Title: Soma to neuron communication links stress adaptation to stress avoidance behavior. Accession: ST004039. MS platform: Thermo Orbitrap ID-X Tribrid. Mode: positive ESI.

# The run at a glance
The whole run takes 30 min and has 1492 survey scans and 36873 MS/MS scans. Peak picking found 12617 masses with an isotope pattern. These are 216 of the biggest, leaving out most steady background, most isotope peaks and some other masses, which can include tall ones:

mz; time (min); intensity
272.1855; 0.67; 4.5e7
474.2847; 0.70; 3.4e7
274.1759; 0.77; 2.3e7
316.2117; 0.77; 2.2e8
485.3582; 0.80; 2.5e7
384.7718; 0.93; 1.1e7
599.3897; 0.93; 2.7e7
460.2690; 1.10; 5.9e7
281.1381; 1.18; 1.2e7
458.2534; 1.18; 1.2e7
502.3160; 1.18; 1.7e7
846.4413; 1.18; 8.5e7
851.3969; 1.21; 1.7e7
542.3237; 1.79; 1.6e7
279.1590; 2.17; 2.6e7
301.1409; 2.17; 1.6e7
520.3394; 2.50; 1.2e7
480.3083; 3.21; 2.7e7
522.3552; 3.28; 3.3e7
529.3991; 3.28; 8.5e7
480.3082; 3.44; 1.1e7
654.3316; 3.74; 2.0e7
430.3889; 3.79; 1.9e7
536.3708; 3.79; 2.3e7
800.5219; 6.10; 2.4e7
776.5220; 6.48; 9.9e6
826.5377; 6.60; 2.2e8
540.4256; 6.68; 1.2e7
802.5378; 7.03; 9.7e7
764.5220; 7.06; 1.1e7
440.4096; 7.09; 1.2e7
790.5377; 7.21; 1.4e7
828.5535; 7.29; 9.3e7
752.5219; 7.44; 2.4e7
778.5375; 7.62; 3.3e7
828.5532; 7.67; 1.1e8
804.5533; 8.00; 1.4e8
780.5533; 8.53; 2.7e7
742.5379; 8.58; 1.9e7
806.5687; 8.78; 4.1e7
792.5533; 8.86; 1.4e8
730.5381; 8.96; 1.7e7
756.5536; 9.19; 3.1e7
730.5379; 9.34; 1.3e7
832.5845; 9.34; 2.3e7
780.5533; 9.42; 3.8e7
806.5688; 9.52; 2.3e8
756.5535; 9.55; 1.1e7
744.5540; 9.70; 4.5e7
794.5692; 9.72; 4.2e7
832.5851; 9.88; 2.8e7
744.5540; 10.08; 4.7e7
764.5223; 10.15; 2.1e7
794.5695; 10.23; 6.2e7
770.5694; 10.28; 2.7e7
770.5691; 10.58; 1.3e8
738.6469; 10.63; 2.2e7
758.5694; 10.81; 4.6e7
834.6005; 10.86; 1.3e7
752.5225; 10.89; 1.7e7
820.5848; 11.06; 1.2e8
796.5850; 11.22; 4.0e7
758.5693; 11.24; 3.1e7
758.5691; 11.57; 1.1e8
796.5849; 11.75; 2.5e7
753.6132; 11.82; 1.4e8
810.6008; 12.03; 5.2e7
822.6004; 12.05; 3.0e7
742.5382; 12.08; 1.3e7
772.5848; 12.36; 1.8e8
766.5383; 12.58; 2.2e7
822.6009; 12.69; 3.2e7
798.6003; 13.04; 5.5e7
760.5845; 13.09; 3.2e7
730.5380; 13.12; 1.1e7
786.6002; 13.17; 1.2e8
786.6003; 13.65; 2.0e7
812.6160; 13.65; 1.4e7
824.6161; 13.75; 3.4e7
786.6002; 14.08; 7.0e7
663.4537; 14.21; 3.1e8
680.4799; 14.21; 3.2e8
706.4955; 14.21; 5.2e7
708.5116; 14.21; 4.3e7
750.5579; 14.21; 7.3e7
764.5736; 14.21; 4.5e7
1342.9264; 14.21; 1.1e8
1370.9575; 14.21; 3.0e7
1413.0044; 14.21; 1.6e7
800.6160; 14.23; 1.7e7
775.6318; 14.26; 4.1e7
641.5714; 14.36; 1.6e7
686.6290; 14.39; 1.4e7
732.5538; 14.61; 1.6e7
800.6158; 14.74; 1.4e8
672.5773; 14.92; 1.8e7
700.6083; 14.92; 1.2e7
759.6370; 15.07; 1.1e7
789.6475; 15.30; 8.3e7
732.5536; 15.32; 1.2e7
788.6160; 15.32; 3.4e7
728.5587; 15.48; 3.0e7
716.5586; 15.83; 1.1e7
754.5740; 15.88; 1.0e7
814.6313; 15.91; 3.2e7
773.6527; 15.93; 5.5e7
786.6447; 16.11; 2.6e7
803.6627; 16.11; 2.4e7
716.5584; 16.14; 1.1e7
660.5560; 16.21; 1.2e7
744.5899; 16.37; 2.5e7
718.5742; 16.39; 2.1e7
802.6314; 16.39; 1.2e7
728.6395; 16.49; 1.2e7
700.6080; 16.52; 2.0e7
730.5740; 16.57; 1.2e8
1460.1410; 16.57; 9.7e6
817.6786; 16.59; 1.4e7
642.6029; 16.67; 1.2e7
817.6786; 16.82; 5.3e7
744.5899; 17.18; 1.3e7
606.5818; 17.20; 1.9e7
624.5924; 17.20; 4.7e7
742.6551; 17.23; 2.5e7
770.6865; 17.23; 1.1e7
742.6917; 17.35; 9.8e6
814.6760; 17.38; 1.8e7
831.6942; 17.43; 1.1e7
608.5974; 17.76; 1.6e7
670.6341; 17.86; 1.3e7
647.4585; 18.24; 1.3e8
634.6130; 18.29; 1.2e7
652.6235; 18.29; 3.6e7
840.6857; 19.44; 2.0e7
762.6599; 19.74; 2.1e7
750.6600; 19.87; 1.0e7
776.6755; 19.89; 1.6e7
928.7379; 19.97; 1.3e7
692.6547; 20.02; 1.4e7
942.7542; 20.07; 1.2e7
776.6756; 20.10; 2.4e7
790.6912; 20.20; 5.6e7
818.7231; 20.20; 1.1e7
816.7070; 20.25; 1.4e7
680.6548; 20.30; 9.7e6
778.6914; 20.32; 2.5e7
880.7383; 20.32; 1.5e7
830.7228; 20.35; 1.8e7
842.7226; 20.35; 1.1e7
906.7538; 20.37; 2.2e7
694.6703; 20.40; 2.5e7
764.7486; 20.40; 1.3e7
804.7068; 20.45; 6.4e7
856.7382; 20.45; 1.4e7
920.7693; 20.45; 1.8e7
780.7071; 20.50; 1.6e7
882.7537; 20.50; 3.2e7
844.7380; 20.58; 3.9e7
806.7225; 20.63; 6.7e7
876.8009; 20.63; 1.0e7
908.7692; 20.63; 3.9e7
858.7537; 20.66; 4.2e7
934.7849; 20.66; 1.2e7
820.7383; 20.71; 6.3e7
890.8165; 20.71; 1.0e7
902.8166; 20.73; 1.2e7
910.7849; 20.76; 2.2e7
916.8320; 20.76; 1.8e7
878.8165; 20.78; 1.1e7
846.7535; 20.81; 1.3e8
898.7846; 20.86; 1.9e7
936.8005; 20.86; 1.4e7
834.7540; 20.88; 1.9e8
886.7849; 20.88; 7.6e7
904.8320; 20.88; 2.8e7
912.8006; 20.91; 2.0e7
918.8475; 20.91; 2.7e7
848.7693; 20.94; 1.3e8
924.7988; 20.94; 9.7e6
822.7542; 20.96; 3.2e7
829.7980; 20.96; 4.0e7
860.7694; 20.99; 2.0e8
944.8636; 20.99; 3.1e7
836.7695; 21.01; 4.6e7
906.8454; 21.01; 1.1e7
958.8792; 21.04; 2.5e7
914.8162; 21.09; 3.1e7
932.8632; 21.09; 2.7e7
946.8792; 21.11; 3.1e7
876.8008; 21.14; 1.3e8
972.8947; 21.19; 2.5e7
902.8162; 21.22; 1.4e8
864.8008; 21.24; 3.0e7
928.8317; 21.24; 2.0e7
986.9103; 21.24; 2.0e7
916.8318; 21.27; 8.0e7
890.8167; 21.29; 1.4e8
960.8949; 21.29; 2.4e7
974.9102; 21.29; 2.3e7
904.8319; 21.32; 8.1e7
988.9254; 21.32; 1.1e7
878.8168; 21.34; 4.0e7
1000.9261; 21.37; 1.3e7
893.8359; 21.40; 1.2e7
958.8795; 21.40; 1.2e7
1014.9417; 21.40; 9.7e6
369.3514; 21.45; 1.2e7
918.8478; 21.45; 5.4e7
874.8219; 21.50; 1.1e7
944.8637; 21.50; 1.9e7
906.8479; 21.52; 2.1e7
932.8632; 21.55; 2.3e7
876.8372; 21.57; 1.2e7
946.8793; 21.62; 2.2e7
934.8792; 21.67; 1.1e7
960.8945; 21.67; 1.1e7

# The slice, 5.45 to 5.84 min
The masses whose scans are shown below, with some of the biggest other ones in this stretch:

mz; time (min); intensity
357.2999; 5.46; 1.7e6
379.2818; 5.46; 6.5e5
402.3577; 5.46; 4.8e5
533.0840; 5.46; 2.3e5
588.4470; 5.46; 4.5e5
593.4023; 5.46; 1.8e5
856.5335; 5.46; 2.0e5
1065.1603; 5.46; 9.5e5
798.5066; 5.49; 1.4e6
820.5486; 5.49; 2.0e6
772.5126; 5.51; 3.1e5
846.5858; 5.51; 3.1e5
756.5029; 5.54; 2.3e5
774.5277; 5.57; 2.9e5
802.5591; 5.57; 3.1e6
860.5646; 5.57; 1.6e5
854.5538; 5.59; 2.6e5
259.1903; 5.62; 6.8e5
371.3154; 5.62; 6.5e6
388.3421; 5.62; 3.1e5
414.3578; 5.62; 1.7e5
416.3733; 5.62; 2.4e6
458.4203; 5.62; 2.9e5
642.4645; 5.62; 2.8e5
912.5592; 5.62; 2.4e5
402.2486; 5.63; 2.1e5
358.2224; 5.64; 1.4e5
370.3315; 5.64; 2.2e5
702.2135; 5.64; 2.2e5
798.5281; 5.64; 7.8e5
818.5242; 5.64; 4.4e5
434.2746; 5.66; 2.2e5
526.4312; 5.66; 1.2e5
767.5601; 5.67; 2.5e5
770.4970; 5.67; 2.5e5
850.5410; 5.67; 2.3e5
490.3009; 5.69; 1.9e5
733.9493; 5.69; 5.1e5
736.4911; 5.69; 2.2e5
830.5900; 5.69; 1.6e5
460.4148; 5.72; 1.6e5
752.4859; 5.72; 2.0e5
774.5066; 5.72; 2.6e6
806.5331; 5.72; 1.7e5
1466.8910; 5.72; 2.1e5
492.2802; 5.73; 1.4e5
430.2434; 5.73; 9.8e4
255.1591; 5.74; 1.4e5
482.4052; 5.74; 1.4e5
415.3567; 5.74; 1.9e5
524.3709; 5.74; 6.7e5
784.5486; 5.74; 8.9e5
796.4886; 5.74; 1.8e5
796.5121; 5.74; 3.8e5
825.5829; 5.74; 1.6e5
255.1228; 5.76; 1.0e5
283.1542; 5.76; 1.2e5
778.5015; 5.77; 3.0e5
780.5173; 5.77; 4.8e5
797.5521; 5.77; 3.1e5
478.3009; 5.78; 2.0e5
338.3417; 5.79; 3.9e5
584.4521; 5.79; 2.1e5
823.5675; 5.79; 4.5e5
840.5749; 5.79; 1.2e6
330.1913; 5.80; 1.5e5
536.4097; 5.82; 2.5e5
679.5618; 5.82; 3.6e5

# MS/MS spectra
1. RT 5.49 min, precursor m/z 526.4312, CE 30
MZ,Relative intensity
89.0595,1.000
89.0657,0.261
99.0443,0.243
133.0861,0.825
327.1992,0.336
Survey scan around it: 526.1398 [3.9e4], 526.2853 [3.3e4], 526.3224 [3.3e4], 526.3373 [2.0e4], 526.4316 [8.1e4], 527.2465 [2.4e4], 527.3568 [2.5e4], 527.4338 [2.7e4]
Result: C27H60NO8+; most likely C27H56O8 as [M+NH4]+. No structure assigned. The spectrum may be mixed.
Peak assignments:
99.0443 C5H7O2+
Structure candidates for C27H56O8 [M+NH4]+, most likely first:
0.12 CCCCCCCCCCCCCOCCOCCOCCOCCOCCOCCOCCO
0.88 none of these

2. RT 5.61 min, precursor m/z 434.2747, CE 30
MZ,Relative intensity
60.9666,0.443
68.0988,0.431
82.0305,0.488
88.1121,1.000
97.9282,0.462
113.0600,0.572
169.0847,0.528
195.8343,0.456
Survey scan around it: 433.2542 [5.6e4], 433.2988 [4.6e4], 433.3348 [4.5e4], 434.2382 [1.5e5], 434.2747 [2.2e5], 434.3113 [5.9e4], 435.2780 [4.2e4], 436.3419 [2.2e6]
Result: Tentative composition C21H40NO8+. A better scan would help confirm this. Much of the strong signal is not assigned to this ion.

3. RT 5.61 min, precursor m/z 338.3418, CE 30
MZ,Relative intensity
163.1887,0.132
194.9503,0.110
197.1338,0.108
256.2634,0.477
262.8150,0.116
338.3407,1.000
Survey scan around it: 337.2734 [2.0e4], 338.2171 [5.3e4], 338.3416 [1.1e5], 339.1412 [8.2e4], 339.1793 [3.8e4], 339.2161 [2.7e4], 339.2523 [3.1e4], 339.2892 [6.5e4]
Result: Tentative composition C22H44NO+. The spectrum may be mixed.
Peak assignments:
256.2634 C16H34NO+
338.3407 C22H44NO+ (precursor)
Structure candidates for C22H43NO [M+H]+, most likely first:
0.15 N-cyclohexylhexadecanamide, CCCCCCCCCCCCCCCC(=O)NC1CCCCC1
0.85 none of these

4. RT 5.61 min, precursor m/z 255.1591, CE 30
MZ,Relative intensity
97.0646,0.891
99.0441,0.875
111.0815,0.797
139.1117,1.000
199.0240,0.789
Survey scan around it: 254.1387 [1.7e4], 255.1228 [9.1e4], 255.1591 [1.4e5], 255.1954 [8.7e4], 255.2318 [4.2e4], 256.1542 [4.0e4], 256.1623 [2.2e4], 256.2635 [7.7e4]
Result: Tentative composition C14H23O4+. The spectrum may be mixed.
Peak assignments:
97.0646 C6H9O+
99.0441 C5H7O2+
139.1117 C9H15O+
Structure candidates for C14H22O4 [M+H]+, most likely first:
0.10 (2-cyclopentylacetyl) 2-cyclopentylethaneperoxoate, O=C(CC1CCCC1)OOC(=O)CC1CCCC1
0.03 tetradecane-2,5,10,13-tetrone, CC(=O)CCC(=O)CCCCC(=O)CCC(C)=O
0.87 none of these

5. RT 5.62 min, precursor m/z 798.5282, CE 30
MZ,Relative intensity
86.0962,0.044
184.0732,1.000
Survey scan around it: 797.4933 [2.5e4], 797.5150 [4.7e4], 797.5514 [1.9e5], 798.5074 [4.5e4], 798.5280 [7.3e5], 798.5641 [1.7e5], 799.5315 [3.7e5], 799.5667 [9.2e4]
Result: Tentative composition C43H77NO10P+. Likely class: Glycerophospholipids.
Peak assignments:
86.0962 C5H12N+
184.0732 C5H15NO4P+

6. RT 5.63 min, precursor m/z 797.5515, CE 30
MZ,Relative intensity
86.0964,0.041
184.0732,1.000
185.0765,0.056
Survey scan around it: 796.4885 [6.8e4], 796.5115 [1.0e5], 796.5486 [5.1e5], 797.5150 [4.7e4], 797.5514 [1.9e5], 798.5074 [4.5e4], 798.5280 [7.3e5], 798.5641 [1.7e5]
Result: Likely the lipid PC 36:5;O (C44H78NO9P, [M+H]+). The selected precursor is its M+1 isotope peak.

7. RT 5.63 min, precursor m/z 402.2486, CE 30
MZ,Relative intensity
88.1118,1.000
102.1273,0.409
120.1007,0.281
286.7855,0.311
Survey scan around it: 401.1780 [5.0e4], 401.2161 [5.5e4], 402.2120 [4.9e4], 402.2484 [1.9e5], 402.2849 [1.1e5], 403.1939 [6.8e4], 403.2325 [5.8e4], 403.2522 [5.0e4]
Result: Tentative composition C20H36NO7+. A better scan would help confirm this. The spectrum may be mixed.
Peak assignments:
88.1118 C5H14N+
102.1273 C6H16N+
120.1007 C5H14NO2+

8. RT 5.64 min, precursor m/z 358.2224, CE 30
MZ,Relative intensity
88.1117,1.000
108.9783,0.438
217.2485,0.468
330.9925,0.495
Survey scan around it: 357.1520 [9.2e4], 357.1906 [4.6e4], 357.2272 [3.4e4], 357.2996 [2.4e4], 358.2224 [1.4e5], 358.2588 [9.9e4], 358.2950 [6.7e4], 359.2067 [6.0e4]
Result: Tentative composition C18H32NO6+. A better scan would help confirm this. Much of the strong signal is not assigned to this ion. The spectrum may be mixed.

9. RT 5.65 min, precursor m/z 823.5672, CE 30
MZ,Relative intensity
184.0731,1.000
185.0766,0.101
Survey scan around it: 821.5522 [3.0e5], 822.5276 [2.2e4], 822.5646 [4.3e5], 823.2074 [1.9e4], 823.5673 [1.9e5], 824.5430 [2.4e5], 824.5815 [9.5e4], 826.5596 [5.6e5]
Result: Likely the lipid PC 38:6;O (C46H80NO9P, [M+H]+). The selected precursor is its M+1 isotope peak.

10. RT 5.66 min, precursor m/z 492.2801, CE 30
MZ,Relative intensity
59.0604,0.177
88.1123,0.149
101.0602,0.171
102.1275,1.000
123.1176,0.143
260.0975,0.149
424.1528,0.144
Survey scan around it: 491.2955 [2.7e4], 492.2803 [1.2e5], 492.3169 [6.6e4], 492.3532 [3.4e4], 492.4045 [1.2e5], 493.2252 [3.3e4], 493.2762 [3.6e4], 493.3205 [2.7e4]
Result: Low-mass fragments fit 102.1275 C6H16N+, 88.1123 C5H14N+, 59.0604 C2H7N2+. No formula scored well. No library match. The spectrum may be mixed.

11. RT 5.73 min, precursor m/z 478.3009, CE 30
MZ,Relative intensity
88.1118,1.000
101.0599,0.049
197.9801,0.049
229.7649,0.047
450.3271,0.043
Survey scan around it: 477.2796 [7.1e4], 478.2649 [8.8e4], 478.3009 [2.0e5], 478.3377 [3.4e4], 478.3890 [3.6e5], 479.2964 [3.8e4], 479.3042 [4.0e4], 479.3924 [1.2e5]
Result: Low-mass fragments fit 88.1118 C5H14N+. Tentative formulas, best first: C23H44NO9+ 0.70. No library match. The spectrum may be mixed.

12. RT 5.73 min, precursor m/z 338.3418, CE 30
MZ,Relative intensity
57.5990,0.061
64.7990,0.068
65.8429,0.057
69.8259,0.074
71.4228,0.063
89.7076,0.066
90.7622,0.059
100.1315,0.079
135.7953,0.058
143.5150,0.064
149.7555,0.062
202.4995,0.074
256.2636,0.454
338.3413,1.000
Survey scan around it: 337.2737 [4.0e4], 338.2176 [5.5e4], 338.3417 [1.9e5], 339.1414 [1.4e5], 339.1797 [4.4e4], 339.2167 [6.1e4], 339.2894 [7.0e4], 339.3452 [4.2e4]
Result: Composition C22H44NO+; not identified further. A better scan would help confirm this. The spectrum may be mixed.

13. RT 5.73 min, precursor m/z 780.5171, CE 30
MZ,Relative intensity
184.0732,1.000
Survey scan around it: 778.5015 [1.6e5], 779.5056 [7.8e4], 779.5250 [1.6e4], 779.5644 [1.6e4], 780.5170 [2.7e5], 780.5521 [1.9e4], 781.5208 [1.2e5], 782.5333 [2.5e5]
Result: Tentative composition C41H76NNaO9P+. This ion alone may not settle the call.

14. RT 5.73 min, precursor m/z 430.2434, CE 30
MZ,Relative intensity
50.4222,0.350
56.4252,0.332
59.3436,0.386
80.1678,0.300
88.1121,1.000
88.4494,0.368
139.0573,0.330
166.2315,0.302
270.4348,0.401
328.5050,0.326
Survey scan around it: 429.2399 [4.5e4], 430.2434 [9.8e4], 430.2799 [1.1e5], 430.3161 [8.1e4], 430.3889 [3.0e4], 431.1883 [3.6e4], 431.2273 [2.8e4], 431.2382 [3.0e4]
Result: Tentative composition C21H36NO8+. This ion alone may not settle the call. Much of the strong signal is not assigned to this ion. The spectrum may be mixed.

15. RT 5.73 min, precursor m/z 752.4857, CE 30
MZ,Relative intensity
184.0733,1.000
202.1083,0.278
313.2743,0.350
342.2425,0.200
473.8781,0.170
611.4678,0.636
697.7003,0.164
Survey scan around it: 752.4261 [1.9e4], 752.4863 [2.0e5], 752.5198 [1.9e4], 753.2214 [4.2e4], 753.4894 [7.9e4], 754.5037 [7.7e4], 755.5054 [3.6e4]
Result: Tentative composition C41H71NO9P+. This ion alone may not settle the call.
Peak assignments:
184.0733 C5H15NO4P+
342.2425 C22H32NO2+
611.4678 C35H66NO5P+•

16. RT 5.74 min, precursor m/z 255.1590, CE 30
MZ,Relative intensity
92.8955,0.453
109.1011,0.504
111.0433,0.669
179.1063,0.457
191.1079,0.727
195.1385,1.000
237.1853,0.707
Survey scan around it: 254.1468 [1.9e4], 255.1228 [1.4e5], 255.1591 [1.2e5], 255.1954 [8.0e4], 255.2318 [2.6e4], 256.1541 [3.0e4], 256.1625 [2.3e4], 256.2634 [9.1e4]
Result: Tentative composition C14H23O4+. A better scan would help confirm this. The spectrum may be mixed.
Peak assignments:
109.1011 C8H13+
111.0433 C6H7O2+
179.1063 C11H15O2+
195.1385 C12H19O2+

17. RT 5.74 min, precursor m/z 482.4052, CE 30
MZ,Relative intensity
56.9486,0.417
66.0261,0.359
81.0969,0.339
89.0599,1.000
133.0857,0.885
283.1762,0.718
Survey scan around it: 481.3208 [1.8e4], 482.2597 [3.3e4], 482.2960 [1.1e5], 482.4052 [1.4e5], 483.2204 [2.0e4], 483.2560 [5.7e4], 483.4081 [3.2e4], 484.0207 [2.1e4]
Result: C25H56NO7+; most likely C25H52O7 as [M+NH4]+. No structure assigned. Likely class: Organooxygen compounds. A better scan would help confirm this. The spectrum may be mixed.
Structure candidates for C25H52O7 [M+NH4]+, most likely first:
0.25 CCCCCCCCCCCCCOCCOCCOCCOCCOCCOCCO
0.05 CCCCCCCCCCCC(C)OCCOCCOCCOCCOCCOCCO (in silico)
0.70 none of these

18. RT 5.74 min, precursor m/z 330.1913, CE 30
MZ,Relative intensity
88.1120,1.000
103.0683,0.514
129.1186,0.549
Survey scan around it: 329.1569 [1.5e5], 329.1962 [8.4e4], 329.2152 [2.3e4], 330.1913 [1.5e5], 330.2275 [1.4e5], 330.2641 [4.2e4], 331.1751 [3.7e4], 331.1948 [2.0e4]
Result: Tentative composition C16H28NO6+. Much of the strong signal is not assigned to this ion. The spectrum may be mixed.

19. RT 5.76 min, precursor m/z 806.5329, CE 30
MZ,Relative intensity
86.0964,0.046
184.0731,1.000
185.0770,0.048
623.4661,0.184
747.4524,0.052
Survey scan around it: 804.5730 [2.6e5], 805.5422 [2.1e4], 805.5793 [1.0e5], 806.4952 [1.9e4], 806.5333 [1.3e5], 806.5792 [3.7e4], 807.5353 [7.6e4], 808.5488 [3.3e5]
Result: Tentative composition C45H77NO9P+.
Peak assignments:
86.0964 C5H12N+
184.0731 C5H15NO4P+
623.4661 C40H63O5+

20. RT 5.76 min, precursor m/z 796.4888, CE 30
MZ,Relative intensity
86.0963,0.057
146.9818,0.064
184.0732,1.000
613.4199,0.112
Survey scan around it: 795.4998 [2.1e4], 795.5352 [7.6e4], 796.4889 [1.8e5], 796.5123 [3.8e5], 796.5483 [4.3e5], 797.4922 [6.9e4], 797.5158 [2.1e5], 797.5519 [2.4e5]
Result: Tentative composition C44H72NNaO8P+. Likely class: Glycerophospholipids. The spectrum may be mixed.
Peak assignments:
86.0963 C5H12N+
146.9818 C2H5NaO4P+

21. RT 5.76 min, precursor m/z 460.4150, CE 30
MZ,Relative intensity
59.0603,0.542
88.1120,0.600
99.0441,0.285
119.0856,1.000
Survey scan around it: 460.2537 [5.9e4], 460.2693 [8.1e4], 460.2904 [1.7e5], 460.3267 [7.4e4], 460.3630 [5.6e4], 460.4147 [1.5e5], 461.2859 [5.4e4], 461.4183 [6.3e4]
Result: Tentative composition C30H54NO2+. A better scan would help confirm this. The spectrum may be mixed.
Peak assignments:
88.1120 C5H14N+
99.0441 C5H7O2+
119.0856 C9H11+

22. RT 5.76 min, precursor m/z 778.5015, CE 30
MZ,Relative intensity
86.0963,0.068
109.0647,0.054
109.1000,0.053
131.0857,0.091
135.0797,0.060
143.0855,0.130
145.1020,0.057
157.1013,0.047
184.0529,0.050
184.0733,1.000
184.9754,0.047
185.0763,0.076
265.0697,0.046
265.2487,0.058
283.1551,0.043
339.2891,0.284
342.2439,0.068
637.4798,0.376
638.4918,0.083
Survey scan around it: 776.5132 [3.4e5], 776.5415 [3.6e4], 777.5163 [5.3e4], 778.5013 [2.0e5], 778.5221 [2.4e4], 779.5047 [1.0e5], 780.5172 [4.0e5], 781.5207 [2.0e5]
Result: Tentative composition C43H73NO9P+. Likely class: Glycerophospholipids.
Peak assignments:
86.0963 C5H12N+
109.0647 C7H9O+
109.1000 C8H13+
131.0857 C10H11+
135.0797 C9H11O+
143.0855 C11H11+
157.1013 C12H13+
184.0733 C5H15NO4P+
265.0697 C13H13O6+
339.2891 C21H39O3+

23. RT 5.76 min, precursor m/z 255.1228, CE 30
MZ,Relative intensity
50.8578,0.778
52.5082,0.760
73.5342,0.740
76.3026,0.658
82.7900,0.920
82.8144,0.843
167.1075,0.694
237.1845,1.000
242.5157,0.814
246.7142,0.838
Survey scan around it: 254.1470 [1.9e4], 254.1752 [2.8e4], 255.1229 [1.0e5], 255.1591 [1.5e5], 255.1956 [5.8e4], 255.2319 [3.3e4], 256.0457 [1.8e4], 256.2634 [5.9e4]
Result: Tentative composition C13H19O5+. A better scan would help confirm this. Much of the strong signal is not assigned to this ion. The spectrum may be mixed.

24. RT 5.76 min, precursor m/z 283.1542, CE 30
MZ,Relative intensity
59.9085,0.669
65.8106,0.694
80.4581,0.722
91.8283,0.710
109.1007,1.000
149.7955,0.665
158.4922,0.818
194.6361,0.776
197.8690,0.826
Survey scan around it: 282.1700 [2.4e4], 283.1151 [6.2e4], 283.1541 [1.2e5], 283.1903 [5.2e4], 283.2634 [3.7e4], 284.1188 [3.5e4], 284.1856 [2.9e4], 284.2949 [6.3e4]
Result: Composition C15H23O5+; not identified further. May be an in-source fragment. Much of the strong signal is not assigned to this ion. The spectrum may be mixed.

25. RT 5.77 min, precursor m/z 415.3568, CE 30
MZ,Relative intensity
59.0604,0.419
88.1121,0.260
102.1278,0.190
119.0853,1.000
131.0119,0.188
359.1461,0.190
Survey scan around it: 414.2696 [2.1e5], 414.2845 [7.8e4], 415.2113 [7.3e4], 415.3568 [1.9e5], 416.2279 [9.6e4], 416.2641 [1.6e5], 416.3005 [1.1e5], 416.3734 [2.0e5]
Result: Tentative composition C28H47O2+. A better scan would help confirm this. The spectrum may be mixed.

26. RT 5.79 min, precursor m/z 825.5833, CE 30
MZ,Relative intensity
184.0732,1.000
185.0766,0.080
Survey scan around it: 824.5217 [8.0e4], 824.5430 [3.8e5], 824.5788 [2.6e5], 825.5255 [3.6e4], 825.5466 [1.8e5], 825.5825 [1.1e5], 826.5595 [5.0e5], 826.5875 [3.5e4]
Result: Likely the lipid PC 38:5;O (C46H82NO9P, [M+H]+). The selected precursor is its M+1 isotope peak. The spectrum may be mixed.

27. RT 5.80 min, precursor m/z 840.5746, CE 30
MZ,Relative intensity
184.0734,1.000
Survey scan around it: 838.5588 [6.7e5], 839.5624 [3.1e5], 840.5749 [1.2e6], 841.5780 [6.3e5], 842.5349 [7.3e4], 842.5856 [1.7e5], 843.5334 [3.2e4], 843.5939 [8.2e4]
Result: Tentative composition C46H83NO10P+. Likely class: Glycerophospholipids.
Peak assignments:
184.0734 C5H15NO4P+
Structure candidates for C46H83NO10P [M+H]+, most likely first:
0.04 CCCCCC=CCC1OC1CCCCCCCC(=O)OC(COC(=O)CCCCCCCCCCc1oc(CCC)c(C)c1C)COP(=O)(O)OCC[N+](C)(C)C
0.04 CCCCCC=CCC1OC1CCCCCCCC(=O)OC(COC(=O)CCCCCCCCc1oc(CCCCC)c(C)c1C)COP(=O)(O)OCC[N+](C)(C)C
0.04 CCCCCC=CCC1OC1CCCCCCCC(=O)OCC(COP(=O)(O)OCC[N+](C)(C)C)OC(=O)CCCCCCCCCCc1oc(CCC)c(C)c1C
0.03 CCCCCC1OC1CC=CCCCCCCCC(=O)OCC(COP(=O)(O)OCC[N+](C)(C)C)OC(=O)CCCCCCCCCCc1oc(CCC)c(C)c1C
0.85 none of these

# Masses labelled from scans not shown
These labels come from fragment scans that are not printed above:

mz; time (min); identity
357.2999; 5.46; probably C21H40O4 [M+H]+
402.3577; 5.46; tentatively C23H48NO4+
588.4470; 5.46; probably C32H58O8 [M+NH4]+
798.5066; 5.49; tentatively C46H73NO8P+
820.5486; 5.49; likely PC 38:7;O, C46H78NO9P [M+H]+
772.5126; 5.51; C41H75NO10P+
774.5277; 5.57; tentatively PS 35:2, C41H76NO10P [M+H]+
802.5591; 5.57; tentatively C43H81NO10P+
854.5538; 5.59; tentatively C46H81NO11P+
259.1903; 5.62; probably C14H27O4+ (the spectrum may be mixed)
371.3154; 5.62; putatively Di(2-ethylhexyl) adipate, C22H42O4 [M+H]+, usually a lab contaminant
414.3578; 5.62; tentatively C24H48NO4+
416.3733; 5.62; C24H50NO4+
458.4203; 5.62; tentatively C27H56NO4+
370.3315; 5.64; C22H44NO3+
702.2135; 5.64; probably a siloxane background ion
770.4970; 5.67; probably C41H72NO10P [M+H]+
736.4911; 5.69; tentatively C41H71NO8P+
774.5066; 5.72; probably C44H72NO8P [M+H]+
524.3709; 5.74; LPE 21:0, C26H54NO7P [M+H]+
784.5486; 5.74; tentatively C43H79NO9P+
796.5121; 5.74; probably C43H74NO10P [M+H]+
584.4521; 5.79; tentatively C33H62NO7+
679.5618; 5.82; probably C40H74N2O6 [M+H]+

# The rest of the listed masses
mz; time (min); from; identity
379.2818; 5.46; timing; probably [M+Na]+ of the molecule that gives 357.2999 (C21H40O4)
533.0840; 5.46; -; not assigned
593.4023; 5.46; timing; probably [M+Na]+ of the molecule that gives 588.4470 (C32H58O8)
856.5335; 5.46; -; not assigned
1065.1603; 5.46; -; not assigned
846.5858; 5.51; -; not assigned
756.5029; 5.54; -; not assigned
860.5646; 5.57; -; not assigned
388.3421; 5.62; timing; probably [M+NH4]+ of the molecule that gives 371.3154 (putatively Di(2-ethylhexyl) adipate), usually a lab contaminant
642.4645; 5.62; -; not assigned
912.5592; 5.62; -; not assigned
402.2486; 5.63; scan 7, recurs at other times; tentatively C20H36NO7+ (the spectrum may be mixed) (perhaps background, or a peak's tail)
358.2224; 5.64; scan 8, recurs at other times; tentatively C18H32NO6+ (the spectrum may be mixed) (perhaps background, or a peak's tail)
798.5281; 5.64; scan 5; tentatively C43H77NO10P+
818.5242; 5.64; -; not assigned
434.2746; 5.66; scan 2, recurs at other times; tentatively C21H40NO8+ (the spectrum may be mixed) (perhaps background, or a peak's tail)
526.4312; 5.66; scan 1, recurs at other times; probably C27H56O8 [M+NH4]+ (the spectrum may be mixed) (perhaps background, or a peak's tail)
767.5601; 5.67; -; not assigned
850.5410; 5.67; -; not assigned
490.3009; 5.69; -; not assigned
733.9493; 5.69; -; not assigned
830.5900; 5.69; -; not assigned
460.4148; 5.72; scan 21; tentatively C30H54NO2+ (the spectrum may be mixed)
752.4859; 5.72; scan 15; tentatively C41H71NO9P+
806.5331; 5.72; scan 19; tentatively C45H77NO9P+
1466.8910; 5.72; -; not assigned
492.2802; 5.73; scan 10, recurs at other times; not assigned (perhaps background, or a peak's tail)
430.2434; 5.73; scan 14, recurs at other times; tentatively C21H36NO8+ (the spectrum may be mixed) (perhaps background, or a peak's tail)
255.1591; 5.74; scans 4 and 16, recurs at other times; tentatively C14H23O4+ (the spectrum may be mixed) (perhaps background, or a peak's tail)
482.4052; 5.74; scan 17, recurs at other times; probably C25H52O7 [M+NH4]+ (the spectrum may be mixed) (perhaps background, or a peak's tail)
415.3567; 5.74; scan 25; tentatively C28H47O2+ (the spectrum may be mixed)
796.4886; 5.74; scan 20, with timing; probably [M+Na]+ of the molecule that gives 774.5066 (C44H72NO8P)
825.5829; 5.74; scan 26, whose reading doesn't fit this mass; not assigned
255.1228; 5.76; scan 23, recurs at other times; tentatively C13H19O5+ (the spectrum may be mixed) (perhaps background, or a peak's tail)
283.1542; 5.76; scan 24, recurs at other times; probably C15H23O5+ (the spectrum may be mixed) (perhaps background, or a peak's tail)
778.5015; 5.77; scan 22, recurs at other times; tentatively C43H73NO9P+ (perhaps background, or a peak's tail)
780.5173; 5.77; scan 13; tentatively C41H76NNaO9P+
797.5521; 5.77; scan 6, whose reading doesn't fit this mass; not assigned
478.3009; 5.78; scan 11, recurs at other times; not assigned (perhaps background, or a peak's tail)
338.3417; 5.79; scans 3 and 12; tentatively C22H44NO+ (the spectrum may be mixed)
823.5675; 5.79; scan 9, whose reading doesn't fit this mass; not assigned
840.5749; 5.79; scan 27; tentatively C46H83NO10P+
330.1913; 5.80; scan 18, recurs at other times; tentatively C16H28NO6+ (the spectrum may be mixed) (perhaps background, or a peak's tail)
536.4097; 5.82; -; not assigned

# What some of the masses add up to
- At 5.46 min, 2 masses probably come from one molecule, C21H40O4: 357.2999 [M+H]+ and 379.2818 [M+Na]+.
- At 5.46 min, 2 masses probably come from one molecule, C32H58O8: 588.4470 [M+NH4]+ and 593.4023 [M+Na]+.
- At 5.62 min, 2 masses probably come from one molecule, putatively Di(2-ethylhexyl) adipate (C22H42O4), usually a lab contaminant: 371.3154 [M+H]+ and 388.3421 [M+NH4]+.
- At 5.72 min, 2 masses probably come from one molecule, C44H72NO8P: 774.5066 [M+H]+ and 796.4886 [M+Na]+.